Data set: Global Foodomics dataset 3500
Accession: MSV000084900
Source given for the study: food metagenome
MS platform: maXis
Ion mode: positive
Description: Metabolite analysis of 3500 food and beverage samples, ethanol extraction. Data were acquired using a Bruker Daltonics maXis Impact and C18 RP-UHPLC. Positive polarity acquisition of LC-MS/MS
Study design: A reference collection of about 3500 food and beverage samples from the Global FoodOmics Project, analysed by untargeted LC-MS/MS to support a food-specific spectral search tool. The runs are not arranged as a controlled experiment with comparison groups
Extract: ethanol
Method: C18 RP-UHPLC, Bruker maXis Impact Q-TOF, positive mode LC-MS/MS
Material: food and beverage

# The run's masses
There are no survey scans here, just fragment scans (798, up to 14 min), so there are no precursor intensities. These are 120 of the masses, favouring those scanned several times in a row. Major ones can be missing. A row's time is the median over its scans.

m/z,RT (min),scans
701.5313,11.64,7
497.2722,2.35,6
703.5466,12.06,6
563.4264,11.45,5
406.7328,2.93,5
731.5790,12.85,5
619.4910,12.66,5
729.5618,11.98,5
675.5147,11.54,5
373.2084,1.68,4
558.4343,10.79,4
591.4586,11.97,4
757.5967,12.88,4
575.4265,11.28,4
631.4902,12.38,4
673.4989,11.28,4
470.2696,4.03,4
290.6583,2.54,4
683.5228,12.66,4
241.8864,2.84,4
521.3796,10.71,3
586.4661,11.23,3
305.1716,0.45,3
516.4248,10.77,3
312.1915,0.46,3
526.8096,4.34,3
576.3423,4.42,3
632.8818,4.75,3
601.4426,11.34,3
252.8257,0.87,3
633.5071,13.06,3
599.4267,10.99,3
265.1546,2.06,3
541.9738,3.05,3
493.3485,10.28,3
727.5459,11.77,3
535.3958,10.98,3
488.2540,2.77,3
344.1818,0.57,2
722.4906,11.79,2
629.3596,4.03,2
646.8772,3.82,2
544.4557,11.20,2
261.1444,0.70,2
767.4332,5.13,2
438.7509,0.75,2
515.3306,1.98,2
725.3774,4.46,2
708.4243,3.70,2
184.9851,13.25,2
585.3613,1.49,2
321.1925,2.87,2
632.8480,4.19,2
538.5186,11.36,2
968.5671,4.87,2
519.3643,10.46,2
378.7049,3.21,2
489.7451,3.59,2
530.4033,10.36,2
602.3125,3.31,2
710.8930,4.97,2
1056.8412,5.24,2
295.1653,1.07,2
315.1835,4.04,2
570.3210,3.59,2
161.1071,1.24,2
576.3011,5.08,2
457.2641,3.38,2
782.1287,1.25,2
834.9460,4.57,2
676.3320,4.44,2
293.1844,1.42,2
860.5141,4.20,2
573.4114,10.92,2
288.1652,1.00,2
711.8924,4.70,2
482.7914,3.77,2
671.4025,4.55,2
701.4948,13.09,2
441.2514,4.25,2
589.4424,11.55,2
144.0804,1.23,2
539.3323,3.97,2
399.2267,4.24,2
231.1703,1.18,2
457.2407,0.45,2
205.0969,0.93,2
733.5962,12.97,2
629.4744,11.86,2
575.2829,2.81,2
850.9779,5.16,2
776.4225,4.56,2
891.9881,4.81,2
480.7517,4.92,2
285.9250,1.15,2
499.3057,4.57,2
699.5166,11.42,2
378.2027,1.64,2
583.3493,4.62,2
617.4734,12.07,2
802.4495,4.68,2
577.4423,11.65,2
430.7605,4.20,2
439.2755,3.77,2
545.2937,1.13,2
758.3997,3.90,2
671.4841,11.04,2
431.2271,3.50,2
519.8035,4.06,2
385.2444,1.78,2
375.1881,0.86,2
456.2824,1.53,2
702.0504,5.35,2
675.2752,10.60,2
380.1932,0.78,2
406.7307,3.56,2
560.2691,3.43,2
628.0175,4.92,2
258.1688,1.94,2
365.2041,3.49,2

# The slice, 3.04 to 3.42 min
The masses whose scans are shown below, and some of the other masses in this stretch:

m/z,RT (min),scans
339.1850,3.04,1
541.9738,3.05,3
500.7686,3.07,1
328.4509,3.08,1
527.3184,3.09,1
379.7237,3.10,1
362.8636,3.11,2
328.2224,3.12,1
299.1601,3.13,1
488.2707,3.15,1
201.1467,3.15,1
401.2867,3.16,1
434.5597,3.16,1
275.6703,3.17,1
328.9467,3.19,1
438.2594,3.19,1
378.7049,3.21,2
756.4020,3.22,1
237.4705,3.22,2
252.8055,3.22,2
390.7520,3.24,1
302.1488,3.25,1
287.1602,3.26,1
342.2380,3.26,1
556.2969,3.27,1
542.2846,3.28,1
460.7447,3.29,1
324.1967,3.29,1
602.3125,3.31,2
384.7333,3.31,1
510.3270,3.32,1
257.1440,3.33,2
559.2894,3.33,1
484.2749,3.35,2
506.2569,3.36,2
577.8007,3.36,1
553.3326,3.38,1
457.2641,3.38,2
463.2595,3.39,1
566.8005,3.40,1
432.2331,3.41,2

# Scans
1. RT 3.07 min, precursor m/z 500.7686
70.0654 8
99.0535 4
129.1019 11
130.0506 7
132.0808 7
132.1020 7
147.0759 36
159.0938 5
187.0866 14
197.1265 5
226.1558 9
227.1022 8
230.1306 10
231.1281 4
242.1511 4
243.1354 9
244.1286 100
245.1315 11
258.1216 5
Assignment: By mass alone: 132.1020 C6H14NO2+, 132.0808 C9H10N+, 70.0654 C4H8N+. No confident formula. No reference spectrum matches.

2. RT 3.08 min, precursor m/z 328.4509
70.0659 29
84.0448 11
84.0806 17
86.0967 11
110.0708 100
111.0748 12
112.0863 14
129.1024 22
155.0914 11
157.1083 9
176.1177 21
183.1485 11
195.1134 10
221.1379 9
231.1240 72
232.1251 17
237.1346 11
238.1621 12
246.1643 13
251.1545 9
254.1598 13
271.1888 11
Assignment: By mass alone: 86.0967 C5H12N+, 84.0806 C5H10N+, 84.0448 C4H6NO+, 70.0659 C4H8N+. No confident formula. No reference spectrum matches.

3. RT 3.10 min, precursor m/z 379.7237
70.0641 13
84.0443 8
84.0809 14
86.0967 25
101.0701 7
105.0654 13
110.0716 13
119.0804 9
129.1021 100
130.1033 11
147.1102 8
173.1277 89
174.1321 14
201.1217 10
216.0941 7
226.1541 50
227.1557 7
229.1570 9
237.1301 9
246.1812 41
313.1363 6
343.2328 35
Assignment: By mass alone: 119.0804 C4H11N2O2+, 101.0701 C4H9N2O+, 86.0967 C5H12N+, 84.0809 C5H10N+, 84.0443 C4H6NO+, 70.0641 C4H8N+. No confident formula. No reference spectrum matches.

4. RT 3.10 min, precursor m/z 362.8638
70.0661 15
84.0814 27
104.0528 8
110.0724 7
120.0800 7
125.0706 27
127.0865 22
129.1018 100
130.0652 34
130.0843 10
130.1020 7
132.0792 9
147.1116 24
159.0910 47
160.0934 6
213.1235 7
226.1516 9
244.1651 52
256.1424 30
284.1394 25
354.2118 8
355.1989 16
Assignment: By mass alone: 159.0910 C10H11N2+, 147.1116 C6H15N2O2+, 130.0652 C9H8N+, 120.0800 C8H10N+, 84.0814 C5H10N+. No confident formula. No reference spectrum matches.

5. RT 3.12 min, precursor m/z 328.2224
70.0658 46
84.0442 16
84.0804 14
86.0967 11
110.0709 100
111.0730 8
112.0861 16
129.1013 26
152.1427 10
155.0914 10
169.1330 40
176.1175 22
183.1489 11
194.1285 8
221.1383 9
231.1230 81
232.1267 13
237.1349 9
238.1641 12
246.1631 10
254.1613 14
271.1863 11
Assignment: C16H30N3O4+; most likely C16H29N3O4 as [M+H]+. No structure assigned. A better scan would help confirm this.
Peak formulas, by exact mass:
- 70.0658 C4H8N+
- 84.0442 C4H6NO+
- 84.0804 C5H10N+
- 86.0967 C5H12N+
- 110.0709 C5H8N3+
- 112.0861 C5H10N3+
- 129.1013 C6H13N2O+
- 152.1427 C10H18N+
- 169.1330 C9H17N2O+
- 176.1175 C10H14N3+
- 183.1489 C10H19N2O+
- 194.1285 C10H16N3O+
- 231.1230 C14H17NO2+•
- 254.1613 C13H22N2O3+•
Possible structures for C16H29N3O4 [M+H]+ (probability):
- Leu-Pro-Val, CC(C)CC(N)C(=O)N1CCCC1C(=O)NC(C(=O)O)C(C)C: 0.22
- Ile-Pro-Val, CCC(C)C(N)C(=O)N1CCCC1C(=O)NC(C(=O)O)C(C)C: 0.18
- other: 0.60

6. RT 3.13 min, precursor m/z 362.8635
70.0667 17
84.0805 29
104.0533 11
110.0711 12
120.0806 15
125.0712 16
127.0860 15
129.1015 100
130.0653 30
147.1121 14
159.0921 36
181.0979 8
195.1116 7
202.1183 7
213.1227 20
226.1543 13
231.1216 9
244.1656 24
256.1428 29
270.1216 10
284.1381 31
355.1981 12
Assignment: By mass alone: 147.1121 C6H15N2O2+, 130.0653 C9H8N+, 125.0712 C6H9N2O+, 120.0806 C8H10N+, 84.0805 C5H10N+. No confident formula. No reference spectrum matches.

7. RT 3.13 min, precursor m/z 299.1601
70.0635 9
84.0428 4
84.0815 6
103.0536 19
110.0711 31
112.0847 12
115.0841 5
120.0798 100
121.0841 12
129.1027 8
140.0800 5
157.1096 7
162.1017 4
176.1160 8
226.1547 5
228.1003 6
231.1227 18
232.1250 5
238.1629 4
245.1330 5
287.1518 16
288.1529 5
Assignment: By mass alone: 129.1027 C6H13N2O+, 120.0798 C8H10N+, 103.0536 C8H7+, 84.0815 C5H10N+. No confident formula. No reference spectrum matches.

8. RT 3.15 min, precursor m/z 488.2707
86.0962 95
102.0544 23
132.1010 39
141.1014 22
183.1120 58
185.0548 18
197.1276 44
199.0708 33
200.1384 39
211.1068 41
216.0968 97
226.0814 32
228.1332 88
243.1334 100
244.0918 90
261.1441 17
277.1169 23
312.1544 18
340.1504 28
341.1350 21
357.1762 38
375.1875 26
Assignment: C21H38N5O8+; most likely C21H37N5O8 as [M+H]+. No structure assigned.
Peak formulas, by exact mass:
- 86.0962 C5H12N+
- 102.0544 C4H8NO2+
- 132.1010 C6H14NO2+
- 141.1014 C7H13N2O+
- 183.1120 C9H15N2O2+
- 185.0548 C7H9N2O4+
- 197.1276 C10H17N2O2+
- 199.0708 C8H11N2O4+
- 200.1384 C9H18N3O2+
- 211.1068 C10H15N2O3+
- 216.0968 C8H14N3O4+
- 226.0814 C9H12N3O4+
- 228.1332 C10H18N3O3+
- 243.1334 C11H19N2O4+
- 244.0918 C9H14N3O5+
- 261.1441 C11H21N2O5+
- 312.1544 C14H22N3O5+
- 340.1504 C15H22N3O6+
- 341.1350 C15H21N2O7+
- 357.1762 C15H25N4O6+

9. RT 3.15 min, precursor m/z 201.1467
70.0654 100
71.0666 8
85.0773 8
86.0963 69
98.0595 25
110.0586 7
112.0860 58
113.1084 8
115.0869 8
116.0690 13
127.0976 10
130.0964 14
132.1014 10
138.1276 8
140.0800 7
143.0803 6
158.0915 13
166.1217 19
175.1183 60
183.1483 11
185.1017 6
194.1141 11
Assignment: By mass alone: 138.1276 C9H16N+, 130.0964 C5H12N3O+, 112.0860 C5H10N3+. No confident formula. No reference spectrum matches.

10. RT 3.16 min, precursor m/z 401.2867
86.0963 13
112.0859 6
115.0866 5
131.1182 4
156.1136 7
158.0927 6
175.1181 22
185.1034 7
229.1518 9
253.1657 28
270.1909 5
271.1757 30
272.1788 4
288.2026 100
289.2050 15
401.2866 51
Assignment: [M+H]+ of C18H36N6O4; probably leucylisoleucylarginine, CCC(C)C(NC(=O)C(N)CC(C)C)C(=O)NC(CCCN=C(N)N)C(=O)O or a near isomer. Class: Polypeptides.
Peak formulas, by exact mass:
- 86.0963 C5H12N+
- 112.0859 C5H10N3+
- 115.0866 C5H11N2O+
- 131.1182 C6H15N2O+
- 158.0927 C6H12N3O2+
- 175.1181 C6H15N4O2+
- 185.1034 C7H13N4O2+
- 253.1657 C12H21N4O2+
- 270.1909 C12H24N5O2+
- 271.1757 C12H23N4O3+
- 288.2026 C12H26N5O3+
- 401.2866 C18H37N6O4+ (precursor)

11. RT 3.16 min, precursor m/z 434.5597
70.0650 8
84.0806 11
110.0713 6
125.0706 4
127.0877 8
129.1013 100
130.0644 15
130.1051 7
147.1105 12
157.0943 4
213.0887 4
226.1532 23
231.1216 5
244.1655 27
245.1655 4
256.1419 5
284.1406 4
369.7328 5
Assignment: By mass alone: 130.0644 C9H8N+, 84.0806 C5H10N+, 70.0650 C4H8N+. No confident formula. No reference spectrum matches.

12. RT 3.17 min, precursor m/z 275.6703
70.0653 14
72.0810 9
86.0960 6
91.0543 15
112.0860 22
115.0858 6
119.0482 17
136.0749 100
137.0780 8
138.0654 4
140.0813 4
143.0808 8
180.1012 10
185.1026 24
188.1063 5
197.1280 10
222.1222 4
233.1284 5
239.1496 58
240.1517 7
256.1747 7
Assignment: By mass alone: 72.0810 C4H10N+, 70.0653 C4H8N+. No confident formula. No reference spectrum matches.

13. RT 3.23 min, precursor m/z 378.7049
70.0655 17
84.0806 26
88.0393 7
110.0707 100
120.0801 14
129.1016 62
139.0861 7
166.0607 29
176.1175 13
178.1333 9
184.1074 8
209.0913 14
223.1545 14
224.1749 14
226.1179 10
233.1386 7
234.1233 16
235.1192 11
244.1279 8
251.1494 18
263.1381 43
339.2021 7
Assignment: By mass alone: 120.0801 C8H10N+, 88.0393 C3H6NO2+, 84.0806 C5H10N+, 70.0655 C4H8N+. No confident formula. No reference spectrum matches.

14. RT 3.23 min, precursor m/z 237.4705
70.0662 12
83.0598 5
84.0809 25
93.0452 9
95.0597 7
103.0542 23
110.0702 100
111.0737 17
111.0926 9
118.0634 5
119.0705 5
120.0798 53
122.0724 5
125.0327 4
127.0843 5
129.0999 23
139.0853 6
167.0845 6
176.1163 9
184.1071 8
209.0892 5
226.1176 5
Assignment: No confident formula. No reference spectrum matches.

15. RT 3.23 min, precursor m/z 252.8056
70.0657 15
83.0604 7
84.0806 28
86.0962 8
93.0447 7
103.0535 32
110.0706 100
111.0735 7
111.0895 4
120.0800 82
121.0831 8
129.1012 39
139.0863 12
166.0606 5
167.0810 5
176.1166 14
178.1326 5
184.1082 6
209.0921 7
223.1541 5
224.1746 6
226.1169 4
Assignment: No confident formula. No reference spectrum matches.

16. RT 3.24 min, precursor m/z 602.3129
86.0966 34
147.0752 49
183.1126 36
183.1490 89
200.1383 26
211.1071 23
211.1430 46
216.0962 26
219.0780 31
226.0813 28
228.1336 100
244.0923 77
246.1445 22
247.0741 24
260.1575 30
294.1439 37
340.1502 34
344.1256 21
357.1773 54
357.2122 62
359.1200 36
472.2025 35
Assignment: C25H44N7O10+; most likely C25H43N7O10 as [M+H]+. No structure assigned. A better scan would help confirm this.
Peak formulas, by exact mass:
- 86.0966 C5H12N+
- 147.0752 C5H11N2O3+
- 183.1126 C9H15N2O2+
- 183.1490 C10H19N2O+
- 200.1383 C9H18N3O2+
- 211.1071 C10H15N2O3+
- 211.1430 C11H19N2O2+
- 216.0962 C8H14N3O4+
- 219.0780 C14H9N3+•
- 228.1336 C10H18N3O3+
- 247.0741 C17H11O2+
- 340.1502 C15H22N3O6+
- 472.2025 C19H30N5O9+

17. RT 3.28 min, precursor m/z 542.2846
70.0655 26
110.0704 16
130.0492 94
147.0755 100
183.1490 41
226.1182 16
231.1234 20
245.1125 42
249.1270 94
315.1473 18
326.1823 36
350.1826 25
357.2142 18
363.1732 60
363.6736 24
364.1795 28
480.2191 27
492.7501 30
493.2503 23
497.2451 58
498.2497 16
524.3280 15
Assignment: By mass alone: 147.0755 C5H11N2O3+, 130.0492 C5H8NO3+, 110.0704 C5H8N3+, 70.0655 C4H8N+. No confident formula. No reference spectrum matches.

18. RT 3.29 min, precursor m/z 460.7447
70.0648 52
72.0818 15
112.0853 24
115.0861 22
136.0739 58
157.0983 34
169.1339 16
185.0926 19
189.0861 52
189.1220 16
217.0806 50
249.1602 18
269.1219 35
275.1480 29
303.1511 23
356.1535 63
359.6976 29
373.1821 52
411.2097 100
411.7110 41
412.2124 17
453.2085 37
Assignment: By mass alone: 169.1339 C9H17N2O+, 115.0861 C5H11N2O+, 70.0648 C4H8N+. No confident formula. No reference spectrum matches.

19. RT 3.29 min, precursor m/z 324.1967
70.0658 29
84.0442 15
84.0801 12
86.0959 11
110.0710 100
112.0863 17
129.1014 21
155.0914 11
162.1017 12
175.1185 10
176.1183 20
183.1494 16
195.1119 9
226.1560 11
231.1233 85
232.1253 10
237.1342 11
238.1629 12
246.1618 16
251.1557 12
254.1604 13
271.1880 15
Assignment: By mass alone: 86.0959 C5H12N+, 84.0801 C5H10N+, 84.0442 C4H6NO+, 70.0658 C4H8N+. No confident formula. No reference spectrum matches.

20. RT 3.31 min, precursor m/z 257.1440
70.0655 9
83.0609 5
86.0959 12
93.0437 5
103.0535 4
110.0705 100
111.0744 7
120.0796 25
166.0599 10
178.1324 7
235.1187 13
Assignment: By mass alone: 86.0959 C5H12N+, 83.0609 C4H7N2+, 70.0655 C4H8N+. No confident formula. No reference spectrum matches.

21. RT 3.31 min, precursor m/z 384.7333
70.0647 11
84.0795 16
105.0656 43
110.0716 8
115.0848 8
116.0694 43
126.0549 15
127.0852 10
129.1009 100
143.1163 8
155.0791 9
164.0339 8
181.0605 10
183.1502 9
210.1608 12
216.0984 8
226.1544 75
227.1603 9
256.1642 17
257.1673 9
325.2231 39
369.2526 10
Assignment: By mass alone: 116.0694 C5H10NO2+, 84.0795 C5H10N+, 70.0647 C4H8N+. No confident formula. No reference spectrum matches.

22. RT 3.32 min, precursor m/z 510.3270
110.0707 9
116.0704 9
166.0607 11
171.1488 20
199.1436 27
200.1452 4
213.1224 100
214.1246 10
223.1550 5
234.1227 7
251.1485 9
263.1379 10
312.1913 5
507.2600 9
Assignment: [M+H]+ of C25H43N5O6; probably CC(C)C(N)C(=O)NC(C(=O)NC(C(=O)N1CCCC1C(=O)N1CCCC1C(=O)O)C(C)C)C(C)C or a near isomer. Class: Polypeptides.
Peak formulas, by exact mass:
- 110.0707 C5H8N3+
- 116.0704 C5H10NO2+
- 166.0607 C7H8N3O2+
- 171.1488 C9H19N2O+
- 199.1436 C10H19N2O2+
- 213.1224 C10H17N2O3+
- 223.1550 C11H19N4O+
- 234.1227 C12H16N3O2+
- 263.1379 C14H19N2O3+
- 312.1913 C15H26N3O4+

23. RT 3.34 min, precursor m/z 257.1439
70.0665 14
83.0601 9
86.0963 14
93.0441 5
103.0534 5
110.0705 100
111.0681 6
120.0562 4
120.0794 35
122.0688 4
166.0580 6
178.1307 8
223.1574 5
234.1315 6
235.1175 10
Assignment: By mass alone: 110.0705 C5H8N3+, 93.0441 C5H5N2+, 86.0963 C5H12N+, 83.0601 C4H7N2+. No confident formula. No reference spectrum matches.

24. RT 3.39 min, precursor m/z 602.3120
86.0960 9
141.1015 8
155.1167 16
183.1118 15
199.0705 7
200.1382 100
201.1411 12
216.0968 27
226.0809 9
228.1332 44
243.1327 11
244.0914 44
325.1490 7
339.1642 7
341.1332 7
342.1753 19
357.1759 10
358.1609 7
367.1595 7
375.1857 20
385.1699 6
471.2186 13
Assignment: C25H44N7O10+; most likely C25H43N7O10 as [M+H]+. No structure assigned. A better scan would help confirm this.
Peak formulas, by exact mass:
- 86.0960 C5H12N+
- 141.1015 C7H13N2O+
- 155.1167 C8H15N2O+
- 183.1118 C9H15N2O2+
- 199.0705 C8H11N2O4+
- 200.1382 C9H18N3O2+
- 216.0968 C8H14N3O4+
- 226.0809 C9H12N3O4+
- 228.1332 C10H18N3O3+
- 244.0914 C9H14N3O5+
- 341.1332 C15H21N2O7+
- 358.1609 C15H24N3O7+
- 375.1857 C15H27N4O7+
- 385.1699 C16H25N4O7+
Possible structures for C25H43N7O10 [M+H]+ (probability):
- CC(C)CC(NC(=O)C(CC(C)C)NC(=O)C(CC(N)=O)NC(=O)C(CCC(=O)O)NC(=O)C(N)CC(N)=O)C(=O)O: 0.13
- other: 0.87

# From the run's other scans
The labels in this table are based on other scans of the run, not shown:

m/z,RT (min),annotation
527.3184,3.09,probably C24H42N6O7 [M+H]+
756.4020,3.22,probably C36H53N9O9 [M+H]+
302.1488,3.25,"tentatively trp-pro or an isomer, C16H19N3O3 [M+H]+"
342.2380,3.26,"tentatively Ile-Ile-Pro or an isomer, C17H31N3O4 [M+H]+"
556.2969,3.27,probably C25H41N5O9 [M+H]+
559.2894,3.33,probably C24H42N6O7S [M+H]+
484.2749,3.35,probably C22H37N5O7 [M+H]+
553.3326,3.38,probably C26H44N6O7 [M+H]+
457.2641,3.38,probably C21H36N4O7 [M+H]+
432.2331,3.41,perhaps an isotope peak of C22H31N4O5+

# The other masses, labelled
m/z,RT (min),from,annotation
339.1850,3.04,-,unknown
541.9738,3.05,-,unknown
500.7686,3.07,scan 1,unknown
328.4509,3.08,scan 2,unknown
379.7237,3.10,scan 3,unknown
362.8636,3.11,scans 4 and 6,unknown
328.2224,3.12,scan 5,probably C16H29N3O4 [M+H]+
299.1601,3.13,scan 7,unknown
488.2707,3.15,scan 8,probably C21H37N5O8 [M+H]+
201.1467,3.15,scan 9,unknown
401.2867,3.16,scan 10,"likely leucylisoleucylarginine or an isomer, C18H36N6O4 [M+H]+"
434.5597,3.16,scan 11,unknown
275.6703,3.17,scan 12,unknown
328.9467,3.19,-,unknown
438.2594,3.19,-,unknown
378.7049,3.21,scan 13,unknown
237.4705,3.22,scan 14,unknown
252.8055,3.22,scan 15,unknown
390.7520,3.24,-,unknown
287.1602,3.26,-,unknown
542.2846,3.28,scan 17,unknown
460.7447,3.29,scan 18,unknown
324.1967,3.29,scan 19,unknown
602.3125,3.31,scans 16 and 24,probably C25H43N7O10 [M+H]+
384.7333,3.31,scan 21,unknown
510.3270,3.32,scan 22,"likely CC(C)C(N)C(=O)NC(C(=O)NC(C(=O)N1CCCC1C(=O)N1CCCC1C(=O)O)C(C)C)C(C)C or an isomer, C25H43N5O6 [M+H]+"
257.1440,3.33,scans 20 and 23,unknown
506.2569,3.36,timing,probably [M+Na]+ of the molecule that gives 484.2749 (C22H37N5O7)
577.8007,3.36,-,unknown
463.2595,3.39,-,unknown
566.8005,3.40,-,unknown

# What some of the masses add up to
- At 3.35 min, 2 masses probably come from one molecule, C22H37N5O7: 484.2749 [M+H]+ and 506.2569 [M+Na]+.